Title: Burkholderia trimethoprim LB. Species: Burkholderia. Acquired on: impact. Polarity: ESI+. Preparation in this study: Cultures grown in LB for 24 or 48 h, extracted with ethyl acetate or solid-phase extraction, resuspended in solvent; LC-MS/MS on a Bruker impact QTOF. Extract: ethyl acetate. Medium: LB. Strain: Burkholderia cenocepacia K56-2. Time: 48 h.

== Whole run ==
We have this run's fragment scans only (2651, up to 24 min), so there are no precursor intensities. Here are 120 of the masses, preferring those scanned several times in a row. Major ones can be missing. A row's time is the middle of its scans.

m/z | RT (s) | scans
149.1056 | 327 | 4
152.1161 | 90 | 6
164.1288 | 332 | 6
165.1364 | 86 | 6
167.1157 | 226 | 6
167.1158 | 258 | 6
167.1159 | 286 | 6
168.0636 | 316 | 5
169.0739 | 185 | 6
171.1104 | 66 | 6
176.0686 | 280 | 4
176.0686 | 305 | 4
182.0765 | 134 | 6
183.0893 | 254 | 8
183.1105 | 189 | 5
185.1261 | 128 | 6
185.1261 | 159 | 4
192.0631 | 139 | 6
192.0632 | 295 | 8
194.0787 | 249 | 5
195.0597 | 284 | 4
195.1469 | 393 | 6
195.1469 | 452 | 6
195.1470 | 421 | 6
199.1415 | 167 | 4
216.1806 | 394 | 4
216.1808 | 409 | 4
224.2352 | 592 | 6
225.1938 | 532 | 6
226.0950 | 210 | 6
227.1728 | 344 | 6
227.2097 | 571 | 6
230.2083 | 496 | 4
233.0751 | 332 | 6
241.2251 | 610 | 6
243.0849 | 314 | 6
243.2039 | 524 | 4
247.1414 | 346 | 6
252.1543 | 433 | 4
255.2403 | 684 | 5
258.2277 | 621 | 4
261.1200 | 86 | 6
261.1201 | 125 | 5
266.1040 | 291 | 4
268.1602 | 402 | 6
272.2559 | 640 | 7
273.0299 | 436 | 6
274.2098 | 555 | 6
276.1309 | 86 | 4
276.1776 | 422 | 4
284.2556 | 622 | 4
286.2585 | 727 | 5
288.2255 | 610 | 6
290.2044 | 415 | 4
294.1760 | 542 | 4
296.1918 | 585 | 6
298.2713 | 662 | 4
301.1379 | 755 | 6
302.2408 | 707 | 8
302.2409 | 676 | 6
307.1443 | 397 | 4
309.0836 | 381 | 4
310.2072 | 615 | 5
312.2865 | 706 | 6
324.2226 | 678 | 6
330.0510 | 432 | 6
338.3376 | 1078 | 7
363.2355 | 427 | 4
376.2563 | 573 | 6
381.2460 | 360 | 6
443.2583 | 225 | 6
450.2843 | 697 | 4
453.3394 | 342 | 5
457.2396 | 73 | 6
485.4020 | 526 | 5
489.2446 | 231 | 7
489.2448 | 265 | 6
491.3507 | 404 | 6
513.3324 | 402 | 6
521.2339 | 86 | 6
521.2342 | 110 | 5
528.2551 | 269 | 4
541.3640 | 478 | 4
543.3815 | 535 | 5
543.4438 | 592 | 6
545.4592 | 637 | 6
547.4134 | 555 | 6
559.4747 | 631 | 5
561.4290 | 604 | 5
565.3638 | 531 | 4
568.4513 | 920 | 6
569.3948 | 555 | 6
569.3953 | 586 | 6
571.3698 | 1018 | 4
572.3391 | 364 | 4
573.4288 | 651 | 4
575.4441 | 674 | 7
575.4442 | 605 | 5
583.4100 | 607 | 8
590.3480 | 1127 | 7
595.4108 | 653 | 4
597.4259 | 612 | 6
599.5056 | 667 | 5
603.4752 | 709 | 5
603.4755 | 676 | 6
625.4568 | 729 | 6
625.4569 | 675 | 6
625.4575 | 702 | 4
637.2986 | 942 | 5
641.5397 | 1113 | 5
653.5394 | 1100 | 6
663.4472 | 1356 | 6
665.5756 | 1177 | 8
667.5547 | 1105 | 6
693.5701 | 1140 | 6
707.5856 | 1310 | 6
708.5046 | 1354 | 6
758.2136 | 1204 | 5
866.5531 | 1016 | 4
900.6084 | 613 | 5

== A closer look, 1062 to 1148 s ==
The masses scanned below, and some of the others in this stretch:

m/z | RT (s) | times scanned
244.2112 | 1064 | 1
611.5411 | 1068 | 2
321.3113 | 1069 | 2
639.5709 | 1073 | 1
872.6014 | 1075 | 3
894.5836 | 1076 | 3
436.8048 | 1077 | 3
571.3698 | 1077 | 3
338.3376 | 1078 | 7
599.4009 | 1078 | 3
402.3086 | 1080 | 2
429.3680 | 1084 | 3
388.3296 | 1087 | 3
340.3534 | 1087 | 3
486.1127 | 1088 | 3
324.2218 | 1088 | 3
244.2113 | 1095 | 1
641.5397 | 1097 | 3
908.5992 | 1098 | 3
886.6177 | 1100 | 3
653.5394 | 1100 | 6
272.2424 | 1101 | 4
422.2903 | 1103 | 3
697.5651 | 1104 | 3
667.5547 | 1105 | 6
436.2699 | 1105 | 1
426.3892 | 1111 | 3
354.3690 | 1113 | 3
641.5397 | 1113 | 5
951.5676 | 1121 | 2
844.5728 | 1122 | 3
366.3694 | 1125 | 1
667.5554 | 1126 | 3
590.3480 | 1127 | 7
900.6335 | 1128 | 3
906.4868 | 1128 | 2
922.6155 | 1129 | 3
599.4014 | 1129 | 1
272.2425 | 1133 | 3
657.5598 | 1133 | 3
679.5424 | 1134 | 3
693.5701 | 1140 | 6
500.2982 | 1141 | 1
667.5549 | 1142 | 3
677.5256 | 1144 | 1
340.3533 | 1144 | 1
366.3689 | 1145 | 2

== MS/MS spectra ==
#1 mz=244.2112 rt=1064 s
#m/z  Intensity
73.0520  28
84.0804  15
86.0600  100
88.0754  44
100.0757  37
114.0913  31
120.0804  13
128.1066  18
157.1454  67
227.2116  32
Small ions: 84.0804 C5H10N+. No confident formula. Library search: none.

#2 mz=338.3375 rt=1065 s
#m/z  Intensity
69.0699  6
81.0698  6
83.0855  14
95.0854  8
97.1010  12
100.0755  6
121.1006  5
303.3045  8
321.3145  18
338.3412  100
Tentative composition C22H44NO+.
Annotated peaks:
  338.3412 = C22H44NO+ (precursor)
  321.3145 = C22H41O+ loss of NH3
  303.3045 = C22H39+ loss of H2O + NH3
  121.1006 = C9H13+
  100.0755 = C5H10NO+
  97.1010 = C7H13+
  95.0854 = C7H11+
  83.0855 = C6H11+
  81.0698 = C6H9+
  69.0699 = C5H9+

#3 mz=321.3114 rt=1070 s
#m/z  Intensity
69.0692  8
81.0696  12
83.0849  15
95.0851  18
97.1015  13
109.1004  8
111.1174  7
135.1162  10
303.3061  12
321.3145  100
Composition C22H41O+; not identified further.
Annotated peaks:
  321.3145 = C22H41O+ (precursor)
  303.3061 = C22H39+ loss of H2O
  135.1162 = C10H15+
  111.1174 = C8H15+
  109.1004 = C8H13+
  97.1015 = C7H13+
  95.0851 = C7H11+
  83.0849 = C6H11+
  81.0696 = C6H9+
  69.0692 = C5H9+

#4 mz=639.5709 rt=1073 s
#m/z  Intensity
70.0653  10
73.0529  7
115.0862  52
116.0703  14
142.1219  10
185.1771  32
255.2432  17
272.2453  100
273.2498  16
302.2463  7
Small ions: 116.0703 C5H10NO2+, 115.0862 C5H11N2O+, 70.0653 C4H8N+. No confident formula. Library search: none.

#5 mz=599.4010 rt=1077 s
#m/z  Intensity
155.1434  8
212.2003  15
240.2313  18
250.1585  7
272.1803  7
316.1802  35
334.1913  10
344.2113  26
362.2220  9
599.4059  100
No confident formula. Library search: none.

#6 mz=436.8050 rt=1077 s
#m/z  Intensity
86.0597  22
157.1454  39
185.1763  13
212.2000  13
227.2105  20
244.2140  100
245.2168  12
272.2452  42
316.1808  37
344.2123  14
Small ions: 86.0597 C4H8NO+. No confident formula. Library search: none.

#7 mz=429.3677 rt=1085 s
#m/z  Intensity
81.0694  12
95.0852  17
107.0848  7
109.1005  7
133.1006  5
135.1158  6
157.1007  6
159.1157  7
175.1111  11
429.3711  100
[M+H]+ of C29H48O2; a weak lead is CCC(CCC(C)C1CCC2C3C(=O)C=C4CC(O)CCC4(C)C3CCC12C)C(C)C or something close to it.
Structure candidates for C29H48O2 [M+H]+, most likely first:
  CCC(CCC(C)C1CCC2C3C(=O)C=C4CC(O)CCC4(C)C3CCC12C)C(C)C 0.24
  6alpha-hydroxystigmast-4-en-3-one, CCC(CCC(C)C1CCC2C3CC(O)C4=CC(=O)CCC4(C)C3CCC12C)C(C)C 0.10
  CCC(CCC(C)C1CCC2C3C(C=O)=C4CC(O)CCC4(C)C3CCC12C)C(C)C 0.05
  not listed 0.61
Annotated peaks:
  429.3711 = C29H49O2+ (precursor)
  175.1111 = C12H15O+
  159.1157 = C12H15+
  157.1007 = C12H13+
  135.1158 = C10H15+
  133.1006 = C10H13+
  109.1005 = C8H13+
  107.0848 = C8H11+
  95.0852 = C7H11+
  81.0694 = C6H9+

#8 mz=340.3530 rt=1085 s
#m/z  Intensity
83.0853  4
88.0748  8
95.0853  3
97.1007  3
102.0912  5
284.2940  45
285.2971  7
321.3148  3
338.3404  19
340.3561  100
C22H46NO+; most likely C22H45NO as [M+H]+. No structure assigned.
Structure candidates for C22H45NO [M+H]+, most likely first:
  N-butyloctadecanamide, CCCCCCCCCCCCCCCCCC(=O)NCCCC 0.23
  not listed 0.77
Annotated peaks:
  340.3561 = C22H46NO+ (precursor)
  284.2940 = C18H38NO+ loss of C4H8
  102.0912 = C5H12NO+
  97.1007 = C7H13+
  95.0853 = C7H11+
  88.0748 = C4H10NO+
  83.0853 = C6H11+

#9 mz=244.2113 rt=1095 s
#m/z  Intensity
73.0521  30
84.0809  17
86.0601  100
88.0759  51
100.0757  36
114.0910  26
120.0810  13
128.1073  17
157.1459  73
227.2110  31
Small ions: 84.0809 C5H10N+. Often a marker: 84.0809 (lysine or pipecolate immonium); isomers are possible. No confident formula. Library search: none.

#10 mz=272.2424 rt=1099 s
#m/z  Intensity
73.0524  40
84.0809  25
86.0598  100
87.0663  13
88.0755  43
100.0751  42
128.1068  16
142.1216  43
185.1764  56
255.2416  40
Small ions: 84.0809 C5H10N+. Often a marker: 84.0809 (lysine or pipecolate immonium); isomers are possible. No confident formula. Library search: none.

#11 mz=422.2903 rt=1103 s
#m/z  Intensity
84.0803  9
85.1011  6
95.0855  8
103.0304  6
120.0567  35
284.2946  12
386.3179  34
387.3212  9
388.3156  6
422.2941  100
Small ions: 95.0855 C7H11+, 85.1011 C6H13+, 84.0803 C5H10N+. Often a marker: 84.0803 (lysine or pipecolate immonium); isomers are possible. No confident formula. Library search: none.

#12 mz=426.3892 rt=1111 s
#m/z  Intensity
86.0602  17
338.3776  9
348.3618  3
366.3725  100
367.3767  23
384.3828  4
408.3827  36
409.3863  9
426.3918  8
C26H52NO3+; most likely C26H51NO3 as [M+H]+. No structure assigned.
Structure candidates for C26H51NO3 [M+H]+, most likely first:
  CCCCCCCCCCCCCCCCCCCCCC(=O)C(CO)NC(C)=O (in silico) 0.12
  not listed 0.88
Annotated peaks:
  426.3918 = C26H52NO3+ (precursor)
  408.3827 = C26H50NO2+ loss of H2O
  384.3828 = C24H50NO2+ loss of C2H2O
  366.3725 = C24H48NO+ loss of C2H4O2
  338.3776 = C23H48N+ loss of C3H4O3
  86.0602 = C4H8NO+

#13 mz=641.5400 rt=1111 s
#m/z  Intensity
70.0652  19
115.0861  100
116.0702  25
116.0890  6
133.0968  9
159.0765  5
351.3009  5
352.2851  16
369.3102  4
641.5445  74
C37H73N2O6+; most likely C37H72N2O6 as [M+H]+. No structure assigned.
Annotated peaks:
  641.5445 = C37H73N2O6+ (precursor)
  369.3102 = C21H41N2O3+
  352.2851 = C21H38NO3+
  351.3009 = C21H39N2O2+
  159.0765 = C6H11N2O3+
  133.0968 = C5H13N2O2+
  116.0702 = C5H10NO2+
  115.0861 = C5H11N2O+
  70.0652 = C4H8N+

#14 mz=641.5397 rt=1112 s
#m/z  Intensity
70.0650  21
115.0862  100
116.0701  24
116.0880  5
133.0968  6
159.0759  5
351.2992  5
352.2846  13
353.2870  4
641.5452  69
C37H73N2O6+; most likely C37H72N2O6 as [M+H]+. No structure assigned.
Annotated peaks:
  641.5452 = C37H73N2O6+ (precursor)
  352.2846 = C21H38NO3+
  351.2992 = C21H39N2O2+
  159.0759 = C6H11N2O3+
  133.0968 = C5H13N2O2+
  116.0701 = C5H10NO2+
  115.0862 = C5H11N2O+
  70.0650 = C4H8N+

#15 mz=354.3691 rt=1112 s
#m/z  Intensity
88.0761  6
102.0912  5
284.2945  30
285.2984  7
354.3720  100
C23H48NO+; most likely C23H47NO as [M+H]+. No structure assigned.
Structure candidates for C23H47NO [M+H]+, most likely first:
  amylamine-C18:0, CCCCCCCCCCCCCCCCCC(=O)NCCCCC 0.23
  N-(3-methylbutyl)octadecanamide, CCCCCCCCCCCCCCCCCC(=O)NCCC(C)C 0.13
  CCCCCCCCCCCCCCCCCC(=O)NCC(C)CC (in silico) 0.09
  not listed 0.55
Annotated peaks:
  354.3720 = C23H48NO+ (precursor)
  284.2945 = C18H38NO+ loss of C5H10
  102.0912 = C5H12NO+
  88.0761 = C4H10NO+

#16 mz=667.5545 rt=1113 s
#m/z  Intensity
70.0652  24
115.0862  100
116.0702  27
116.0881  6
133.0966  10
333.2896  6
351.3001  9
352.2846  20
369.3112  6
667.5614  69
C39H75N2O6+; most likely C39H74N2O6 as [M+H]+. No structure assigned.
Structure candidates for C39H74N2O6 [M+H]+, most likely first:
  CCCCCCC=CCCCCCCCC(O)CC(=O)OC(CCCCCCCCCCCCC)CC(=O)NC(CCCN)C(=O)O (in silico) 0.11
  not listed 0.89
Annotated peaks:
  667.5614 = C39H75N2O6+ (precursor)
  369.3112 = C21H41N2O3+
  352.2846 = C21H38NO3+
  351.3001 = C21H39N2O2+
  333.2896 = C21H37N2O+
  133.0966 = C5H13N2O2+
  116.0702 = C5H10NO2+
  115.0862 = C5H11N2O+
  70.0652 = C4H8N+

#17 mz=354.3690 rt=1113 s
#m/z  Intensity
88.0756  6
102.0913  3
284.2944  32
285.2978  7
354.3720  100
C23H48NO+; most likely C23H47NO as [M+H]+. No structure assigned.
Structure candidates for C23H47NO [M+H]+, most likely first:
  amylamine-C18:0, CCCCCCCCCCCCCCCCCC(=O)NCCCCC 0.23
  N-(3-methylbutyl)octadecanamide, CCCCCCCCCCCCCCCCCC(=O)NCCC(C)C 0.13
  CCCCCCCCCCCCCCCCCC(=O)NCC(C)CC (in silico) 0.09
  not listed 0.55
Annotated peaks:
  354.3720 = C23H48NO+ (precursor)
  284.2944 = C18H38NO+ loss of C5H10
  102.0913 = C5H12NO+
  88.0756 = C4H10NO+

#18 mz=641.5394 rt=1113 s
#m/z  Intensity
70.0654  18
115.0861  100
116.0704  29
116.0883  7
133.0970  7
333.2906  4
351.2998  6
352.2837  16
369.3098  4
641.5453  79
C37H73N2O6+; most likely C37H72N2O6 as [M+H]+. No structure assigned. Class: Carboxylic acids and derivatives.
Annotated peaks:
  641.5453 = C37H73N2O6+ (precursor)
  369.3098 = C21H41N2O3+
  352.2837 = C21H38NO3+
  351.2998 = C21H39N2O2+
  133.0970 = C5H13N2O2+
  116.0704 = C5H10NO2+
  115.0861 = C5H11N2O+
  70.0654 = C4H8N+

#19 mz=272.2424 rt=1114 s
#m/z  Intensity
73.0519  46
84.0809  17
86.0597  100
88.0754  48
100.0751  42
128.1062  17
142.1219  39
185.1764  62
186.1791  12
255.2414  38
Small ions: 84.0809 C5H10N+. Often a marker: 84.0809 (lysine or pipecolate immonium); isomers are possible. No confident formula. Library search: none.

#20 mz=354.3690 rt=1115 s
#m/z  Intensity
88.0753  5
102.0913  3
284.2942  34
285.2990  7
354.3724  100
C23H48NO+; most likely C23H47NO as [M+H]+. No structure assigned. Class: Fatty Acyls.
Structure candidates for C23H47NO [M+H]+, most likely first:
  amylamine-C18:0, CCCCCCCCCCCCCCCCCC(=O)NCCCCC 0.23
  N-(3-methylbutyl)octadecanamide, CCCCCCCCCCCCCCCCCC(=O)NCCC(C)C 0.13
  CCCCCCCCCCCCCCCCCC(=O)NCC(C)CC (in silico) 0.09
  not listed 0.55
Annotated peaks:
  354.3724 = C23H48NO+ (precursor)
  284.2942 = C18H38NO+ loss of C5H10
  102.0913 = C5H12NO+
  88.0753 = C4H10NO+

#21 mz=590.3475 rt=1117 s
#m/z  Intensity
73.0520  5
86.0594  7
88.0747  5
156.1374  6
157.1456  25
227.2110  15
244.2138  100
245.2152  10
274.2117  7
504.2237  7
Small ions: 88.0747 C4H10NO+, 86.0594 C4H8NO+. No confident formula. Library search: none.

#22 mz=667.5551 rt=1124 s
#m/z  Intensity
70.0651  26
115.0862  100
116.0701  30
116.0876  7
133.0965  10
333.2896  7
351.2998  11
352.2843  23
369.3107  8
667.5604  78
C39H75N2O6+; most likely C39H74N2O6 as [M+H]+. No structure assigned. Class: Carboxylic acids and derivatives.
Structure candidates for C39H74N2O6 [M+H]+, most likely first:
  CCCCCCC=CCCCCCCCC(O)CC(=O)OC(CCCCCCCCCCCCC)CC(=O)NC(CCCN)C(=O)O (in silico) 0.11
  not listed 0.89
Annotated peaks:
  667.5604 = C39H75N2O6+ (precursor)
  369.3107 = C21H41N2O3+
  352.2843 = C21H38NO3+
  351.2998 = C21H39N2O2+
  333.2896 = C21H37N2O+
  133.0965 = C5H13N2O2+
  116.0701 = C5H10NO2+
  115.0862 = C5H11N2O+
  70.0651 = C4H8N+

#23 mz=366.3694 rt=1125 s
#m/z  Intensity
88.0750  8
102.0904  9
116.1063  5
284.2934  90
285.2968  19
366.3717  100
[M+H]+ of C24H47NO; probably N-cyclohexyloctadecanamide, CCCCCCCCCCCCCCCCCC(=O)NC1CCCCC1 or a near isomer. Class: Fatty Acyls.
Annotated peaks:
  366.3717 = C24H48NO+ (precursor)
  284.2934 = C18H38NO+ loss of C6H10
  116.1063 = C6H14NO+
  102.0904 = C5H12NO+
  88.0750 = C4H10NO+

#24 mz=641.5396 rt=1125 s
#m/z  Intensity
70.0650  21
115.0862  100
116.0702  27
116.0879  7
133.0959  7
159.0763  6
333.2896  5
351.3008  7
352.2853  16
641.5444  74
C37H73N2O6+; most likely C37H72N2O6 as [M+H]+. No structure assigned.
Annotated peaks:
  641.5444 = C37H73N2O6+ (precursor)
  352.2853 = C21H38NO3+
  351.3008 = C21H39N2O2+
  333.2896 = C21H37N2O+
  159.0763 = C6H11N2O3+
  133.0959 = C5H13N2O2+
  116.0702 = C5H10NO2+
  115.0862 = C5H11N2O+
  70.0650 = C4H8N+

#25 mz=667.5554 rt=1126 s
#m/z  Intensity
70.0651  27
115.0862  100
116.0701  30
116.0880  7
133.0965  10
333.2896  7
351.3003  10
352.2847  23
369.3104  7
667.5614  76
C39H75N2O6+; most likely C39H74N2O6 as [M+H]+. No structure assigned.
Structure candidates for C39H74N2O6 [M+H]+, most likely first:
  CCCCCCC=CCCCCCCCC(O)CC(=O)OC(CCCCCCCCCCCCC)CC(=O)NC(CCCN)C(=O)O (in silico) 0.11
  not listed 0.89
Annotated peaks:
  667.5614 = C39H75N2O6+ (precursor)
  369.3104 = C21H41N2O3+
  352.2847 = C21H38NO3+
  351.3003 = C21H39N2O2+
  333.2896 = C21H37N2O+
  133.0965 = C5H13N2O2+
  116.0701 = C5H10NO2+
  115.0862 = C5H11N2O+
  70.0651 = C4H8N+

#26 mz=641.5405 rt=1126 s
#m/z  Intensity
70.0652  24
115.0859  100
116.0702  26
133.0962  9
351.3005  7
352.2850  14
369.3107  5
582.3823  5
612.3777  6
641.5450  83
C37H73N2O6+; most likely C37H72N2O6 as [M+H]+. No structure assigned.
Annotated peaks:
  641.5450 = C37H73N2O6+ (precursor)
  369.3107 = C21H41N2O3+
  352.2850 = C21H38NO3+
  351.3005 = C21H39N2O2+
  133.0962 = C5H13N2O2+
  116.0702 = C5H10NO2+
  115.0859 = C5H11N2O+
  70.0652 = C4H8N+

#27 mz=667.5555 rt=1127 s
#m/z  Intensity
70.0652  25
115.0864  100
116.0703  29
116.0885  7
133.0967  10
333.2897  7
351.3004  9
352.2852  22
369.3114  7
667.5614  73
C39H75N2O6+; most likely C39H74N2O6 as [M+H]+. No structure assigned.
Structure candidates for C39H74N2O6 [M+H]+, most likely first:
  CCCCCCC=CCCCCCCCC(O)CC(=O)OC(CCCCCCCCCCCCC)CC(=O)NC(CCCN)C(=O)O (in silico) 0.11
  not listed 0.89
Annotated peaks:
  667.5614 = C39H75N2O6+ (precursor)
  369.3114 = C21H41N2O3+
  352.2852 = C21H38NO3+
  351.3004 = C21H39N2O2+
  333.2897 = C21H37N2O+
  133.0967 = C5H13N2O2+
  116.0703 = C5H10NO2+
  115.0864 = C5H11N2O+
  70.0652 = C4H8N+

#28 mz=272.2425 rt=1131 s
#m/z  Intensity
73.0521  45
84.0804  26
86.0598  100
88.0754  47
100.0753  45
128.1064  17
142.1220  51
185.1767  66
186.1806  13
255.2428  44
Small ions: 84.0804 C5H10N+. Often a marker: 84.0804 (lysine or pipecolate immonium); isomers are possible. No confident formula. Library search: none.

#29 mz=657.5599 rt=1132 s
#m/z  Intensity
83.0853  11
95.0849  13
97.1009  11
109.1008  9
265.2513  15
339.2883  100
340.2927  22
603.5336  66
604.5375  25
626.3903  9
Tentative composition C39H77O7+.
Annotated peaks:
  603.5336 = C39H71O4+ loss of 3 H2O
  339.2883 = C21H39O3+
  265.2513 = C18H33O+
  109.1008 = C8H13+
  97.1009 = C7H13+
  95.0849 = C7H11+
  83.0853 = C6H11+

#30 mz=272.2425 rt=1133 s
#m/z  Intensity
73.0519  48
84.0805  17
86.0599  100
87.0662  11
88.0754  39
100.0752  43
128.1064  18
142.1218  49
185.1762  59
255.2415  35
Small ions: 84.0805 C5H10N+. Often a marker: 84.0805 (lysine or pipecolate immonium); isomers are possible. No confident formula. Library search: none.

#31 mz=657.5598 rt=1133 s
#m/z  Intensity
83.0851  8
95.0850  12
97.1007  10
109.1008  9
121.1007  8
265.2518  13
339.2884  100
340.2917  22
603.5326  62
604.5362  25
Tentative composition C39H77O7+.
Annotated peaks:
  603.5326 = C39H71O4+ loss of 3 H2O
  339.2884 = C21H39O3+
  265.2518 = C18H33O+
  121.1007 = C9H13+
  109.1008 = C8H13+
  97.1007 = C7H13+
  95.0850 = C7H11+
  83.0851 = C6H11+

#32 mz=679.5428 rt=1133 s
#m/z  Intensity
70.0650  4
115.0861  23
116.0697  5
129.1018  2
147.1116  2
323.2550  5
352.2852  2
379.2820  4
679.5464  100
Small ions: 147.1116 C6H15N2O2+, 116.0697 C5H10NO2+, 115.0861 C5H11N2O+, 70.0650 C4H8N+. Often a marker: 70.0650 (proline immonium); isomers are possible. Candidate ion formulas, none certain: C43H71N2O4+, score 0.09. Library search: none.

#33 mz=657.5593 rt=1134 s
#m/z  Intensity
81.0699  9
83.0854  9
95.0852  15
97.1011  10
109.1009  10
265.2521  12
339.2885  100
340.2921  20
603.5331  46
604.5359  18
Tentative composition C39H77O7+.
Annotated peaks:
  603.5331 = C39H71O4+ loss of 3 H2O
  339.2885 = C21H39O3+
  265.2521 = C18H33O+
  109.1009 = C8H13+
  97.1011 = C7H13+
  95.0852 = C7H11+
  83.0854 = C6H11+
  81.0699 = C6H9+

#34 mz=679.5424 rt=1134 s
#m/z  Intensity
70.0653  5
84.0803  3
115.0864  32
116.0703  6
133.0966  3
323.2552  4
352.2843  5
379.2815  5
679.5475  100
Small ions: 116.0703 C5H10NO2+, 115.0864 C5H11N2O+, 84.0803 C5H10N+, 70.0653 C4H8N+. Candidate ion formulas, none certain: C43H71N2O4+, score 0.11. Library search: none.

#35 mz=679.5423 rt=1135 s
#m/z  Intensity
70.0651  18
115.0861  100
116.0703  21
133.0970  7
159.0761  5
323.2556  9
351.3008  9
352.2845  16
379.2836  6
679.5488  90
Small ions: 116.0703 C5H10NO2+, 115.0861 C5H11N2O+, 70.0651 C4H8N+. Often a marker: 70.0651 (proline immonium); isomers are possible. Candidate ion formulas, none certain: C43H71N2O4+, score 0.10. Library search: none.

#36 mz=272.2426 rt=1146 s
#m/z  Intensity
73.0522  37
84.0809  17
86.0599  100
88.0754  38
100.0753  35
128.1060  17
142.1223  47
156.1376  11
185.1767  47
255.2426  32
Small ions: 84.0809 C5H10N+. Often a marker: 84.0809 (lysine or pipecolate immonium); isomers are possible. No confident formula. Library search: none.

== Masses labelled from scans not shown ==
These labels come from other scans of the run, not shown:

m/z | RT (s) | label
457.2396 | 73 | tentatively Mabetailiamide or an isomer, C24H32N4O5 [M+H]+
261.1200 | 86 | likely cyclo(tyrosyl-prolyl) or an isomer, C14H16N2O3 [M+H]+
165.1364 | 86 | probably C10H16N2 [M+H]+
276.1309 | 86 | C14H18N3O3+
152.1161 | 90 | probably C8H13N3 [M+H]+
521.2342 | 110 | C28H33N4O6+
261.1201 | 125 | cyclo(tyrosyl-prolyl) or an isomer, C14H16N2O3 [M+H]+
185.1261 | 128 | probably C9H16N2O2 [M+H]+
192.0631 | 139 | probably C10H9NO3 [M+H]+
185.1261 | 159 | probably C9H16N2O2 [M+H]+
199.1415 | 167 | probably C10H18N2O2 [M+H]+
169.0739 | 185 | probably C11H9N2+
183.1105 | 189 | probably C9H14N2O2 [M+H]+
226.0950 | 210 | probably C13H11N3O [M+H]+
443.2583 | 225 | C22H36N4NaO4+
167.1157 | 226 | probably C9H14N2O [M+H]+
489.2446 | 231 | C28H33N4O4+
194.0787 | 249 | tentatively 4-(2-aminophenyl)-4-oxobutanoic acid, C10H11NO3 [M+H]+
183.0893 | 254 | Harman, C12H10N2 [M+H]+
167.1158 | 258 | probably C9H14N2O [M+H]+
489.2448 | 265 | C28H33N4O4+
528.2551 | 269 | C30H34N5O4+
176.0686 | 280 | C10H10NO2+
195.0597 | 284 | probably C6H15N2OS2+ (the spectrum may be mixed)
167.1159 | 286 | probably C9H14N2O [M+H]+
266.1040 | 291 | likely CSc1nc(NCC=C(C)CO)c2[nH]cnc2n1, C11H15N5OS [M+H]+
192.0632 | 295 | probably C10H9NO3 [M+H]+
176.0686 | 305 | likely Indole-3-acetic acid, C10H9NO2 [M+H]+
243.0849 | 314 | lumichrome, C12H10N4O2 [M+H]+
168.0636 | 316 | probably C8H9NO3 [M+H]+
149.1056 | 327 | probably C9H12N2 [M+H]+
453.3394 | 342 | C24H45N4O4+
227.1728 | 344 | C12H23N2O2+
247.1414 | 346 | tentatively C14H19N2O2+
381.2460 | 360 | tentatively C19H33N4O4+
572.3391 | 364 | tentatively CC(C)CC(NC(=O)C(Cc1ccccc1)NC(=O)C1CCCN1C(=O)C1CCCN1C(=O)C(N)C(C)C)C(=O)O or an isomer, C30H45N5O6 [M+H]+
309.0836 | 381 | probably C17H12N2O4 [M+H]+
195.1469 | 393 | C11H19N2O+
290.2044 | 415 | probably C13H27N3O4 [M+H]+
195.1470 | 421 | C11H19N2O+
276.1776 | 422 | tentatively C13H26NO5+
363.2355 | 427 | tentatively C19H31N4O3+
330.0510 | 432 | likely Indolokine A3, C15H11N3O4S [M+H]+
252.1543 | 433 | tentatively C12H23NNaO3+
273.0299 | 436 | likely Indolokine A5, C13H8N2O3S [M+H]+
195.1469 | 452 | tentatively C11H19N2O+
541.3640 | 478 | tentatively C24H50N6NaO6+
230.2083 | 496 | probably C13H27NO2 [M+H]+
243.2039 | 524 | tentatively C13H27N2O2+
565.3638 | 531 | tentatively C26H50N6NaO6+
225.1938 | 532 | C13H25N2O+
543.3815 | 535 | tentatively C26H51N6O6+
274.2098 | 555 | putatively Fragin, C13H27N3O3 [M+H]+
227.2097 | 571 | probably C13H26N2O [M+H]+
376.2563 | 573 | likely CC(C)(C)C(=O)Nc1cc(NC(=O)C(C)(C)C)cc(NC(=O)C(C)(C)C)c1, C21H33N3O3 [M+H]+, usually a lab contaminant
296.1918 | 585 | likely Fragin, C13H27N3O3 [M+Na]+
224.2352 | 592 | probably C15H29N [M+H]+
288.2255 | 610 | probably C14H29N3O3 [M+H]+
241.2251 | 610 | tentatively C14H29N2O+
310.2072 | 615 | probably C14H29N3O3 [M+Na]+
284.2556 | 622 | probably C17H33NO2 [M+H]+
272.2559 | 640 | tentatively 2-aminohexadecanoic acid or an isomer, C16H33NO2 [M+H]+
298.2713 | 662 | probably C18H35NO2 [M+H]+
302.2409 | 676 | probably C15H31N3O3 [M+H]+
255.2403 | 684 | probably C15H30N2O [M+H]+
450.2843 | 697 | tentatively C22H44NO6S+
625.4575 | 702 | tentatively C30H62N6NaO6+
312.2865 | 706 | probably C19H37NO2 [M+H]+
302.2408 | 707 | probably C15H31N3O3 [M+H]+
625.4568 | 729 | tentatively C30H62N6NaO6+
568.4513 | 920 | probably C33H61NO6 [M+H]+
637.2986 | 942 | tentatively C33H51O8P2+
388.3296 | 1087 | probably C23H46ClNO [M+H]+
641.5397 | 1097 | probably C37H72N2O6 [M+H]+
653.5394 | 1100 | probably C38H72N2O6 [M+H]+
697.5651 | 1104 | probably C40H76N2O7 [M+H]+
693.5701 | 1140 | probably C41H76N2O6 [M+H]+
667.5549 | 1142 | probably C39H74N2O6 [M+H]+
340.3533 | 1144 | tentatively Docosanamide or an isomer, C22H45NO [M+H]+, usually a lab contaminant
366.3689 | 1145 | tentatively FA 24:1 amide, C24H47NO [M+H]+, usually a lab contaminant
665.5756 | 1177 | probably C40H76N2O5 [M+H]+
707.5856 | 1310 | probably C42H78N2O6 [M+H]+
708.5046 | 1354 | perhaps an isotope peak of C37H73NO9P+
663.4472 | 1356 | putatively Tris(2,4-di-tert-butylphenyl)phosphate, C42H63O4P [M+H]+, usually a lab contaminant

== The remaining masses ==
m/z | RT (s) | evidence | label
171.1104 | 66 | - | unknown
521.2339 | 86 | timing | probably [2M+H]+ of the molecule that gives 261.1200 (likely cyclo(tyrosyl-prolyl) or an isomer)
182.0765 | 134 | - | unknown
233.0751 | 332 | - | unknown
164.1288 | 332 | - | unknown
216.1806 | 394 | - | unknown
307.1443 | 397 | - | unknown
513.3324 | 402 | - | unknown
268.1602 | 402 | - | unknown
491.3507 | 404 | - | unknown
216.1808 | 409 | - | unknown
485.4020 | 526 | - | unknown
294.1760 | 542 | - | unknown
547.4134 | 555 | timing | probably [2M+H]+ of the molecule that gives 274.2098 (putatively Fragin)
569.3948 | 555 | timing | probably [2M+Na]+ of the molecule that gives 274.2098 (putatively Fragin)
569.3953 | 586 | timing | probably [2M+Na]+ of the molecule that gives 296.1918 (likely Fragin)
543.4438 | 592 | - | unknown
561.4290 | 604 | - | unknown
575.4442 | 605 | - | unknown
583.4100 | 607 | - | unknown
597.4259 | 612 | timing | probably [2M+Na]+ of the molecule that gives 288.2255 (C14H29N3O3)
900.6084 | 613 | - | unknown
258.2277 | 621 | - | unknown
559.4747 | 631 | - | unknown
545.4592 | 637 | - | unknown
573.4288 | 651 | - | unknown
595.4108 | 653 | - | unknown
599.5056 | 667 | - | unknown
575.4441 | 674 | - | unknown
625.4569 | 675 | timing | probably [2M+Na]+ of the molecule that gives 302.2409 (C15H31N3O3)
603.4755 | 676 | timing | probably [2M+H]+ of the molecule that gives 302.2409 (C15H31N3O3)
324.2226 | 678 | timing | probably [M+Na]+ of the molecule that gives 302.2409 (C15H31N3O3)
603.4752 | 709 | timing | probably [2M+H]+ of the molecule that gives 302.2408 (C15H31N3O3)
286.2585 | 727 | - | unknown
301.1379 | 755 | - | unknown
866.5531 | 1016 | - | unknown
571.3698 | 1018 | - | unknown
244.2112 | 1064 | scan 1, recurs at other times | unknown (perhaps background, or a peak's tail)
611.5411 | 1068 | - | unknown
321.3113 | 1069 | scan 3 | C22H41O+
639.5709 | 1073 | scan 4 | unknown
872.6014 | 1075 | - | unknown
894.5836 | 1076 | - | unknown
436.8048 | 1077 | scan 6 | unknown
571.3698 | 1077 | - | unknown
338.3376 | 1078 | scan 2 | tentatively C22H44NO+
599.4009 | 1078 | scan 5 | unknown
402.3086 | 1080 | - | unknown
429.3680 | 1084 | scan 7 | tentatively CCC(CCC(C)C1CCC2C3C(=O)C=C4CC(O)CCC4(C)C3CCC12C)C(C)C or an isomer, C29H48O2 [M+H]+
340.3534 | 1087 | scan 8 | probably C22H45NO [M+H]+
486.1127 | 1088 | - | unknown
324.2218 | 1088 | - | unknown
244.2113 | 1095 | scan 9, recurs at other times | unknown (perhaps background, or a peak's tail)
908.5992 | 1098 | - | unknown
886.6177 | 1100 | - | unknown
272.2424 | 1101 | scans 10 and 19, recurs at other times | unknown (perhaps background, or a peak's tail)
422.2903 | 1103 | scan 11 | unknown
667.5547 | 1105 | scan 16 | probably C39H74N2O6 [M+H]+
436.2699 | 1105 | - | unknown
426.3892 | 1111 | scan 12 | probably C26H51NO3 [M+H]+
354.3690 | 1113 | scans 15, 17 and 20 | probably C23H47NO [M+H]+
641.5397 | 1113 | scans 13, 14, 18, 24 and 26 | probably C37H72N2O6 [M+H]+
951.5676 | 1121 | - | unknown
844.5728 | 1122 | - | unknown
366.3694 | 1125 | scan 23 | likely N-cyclohexyloctadecanamide or an isomer, C24H47NO [M+H]+, usually a lab contaminant
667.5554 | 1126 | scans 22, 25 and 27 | probably C39H74N2O6 [M+H]+
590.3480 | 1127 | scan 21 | unknown
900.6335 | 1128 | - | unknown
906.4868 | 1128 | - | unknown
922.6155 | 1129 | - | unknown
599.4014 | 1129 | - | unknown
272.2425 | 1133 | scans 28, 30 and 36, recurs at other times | unknown (perhaps background, or a peak's tail)
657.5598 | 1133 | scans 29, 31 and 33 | tentatively C39H77O7+
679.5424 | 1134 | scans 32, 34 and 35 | unknown
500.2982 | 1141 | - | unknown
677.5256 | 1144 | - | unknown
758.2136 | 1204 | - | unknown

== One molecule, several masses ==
- At 86 s, 2 masses probably come from one molecule, likely cyclo(tyrosyl-prolyl) or an isomer (C14H16N2O3): 261.1200 [M+H]+ and 521.2339 [2M+H]+.
- At 555 s, 3 masses probably come from one molecule, putatively Fragin (C13H27N3O3): 274.2098 [M+H]+, 547.4134 [2M+H]+ and 569.3948 [2M+Na]+.
- At 585 s, 2 masses probably come from one molecule, likely Fragin (C13H27N3O3): 296.1918 [M+Na]+ and 569.3953 [2M+Na]+.
- At 610 s, 2 masses probably come from one molecule, C14H29N3O3: 288.2255 [M+H]+ and 597.4259 [2M+Na]+.
- At 676 s, 4 masses probably come from one molecule, C15H31N3O3: 302.2409 [M+H]+, 324.2226 [M+Na]+, 603.4755 [2M+H]+ and 625.4569 [2M+Na]+.
- At 707 s, 2 masses probably come from one molecule, C15H31N3O3: 302.2408 [M+H]+ and 603.4752 [2M+H]+.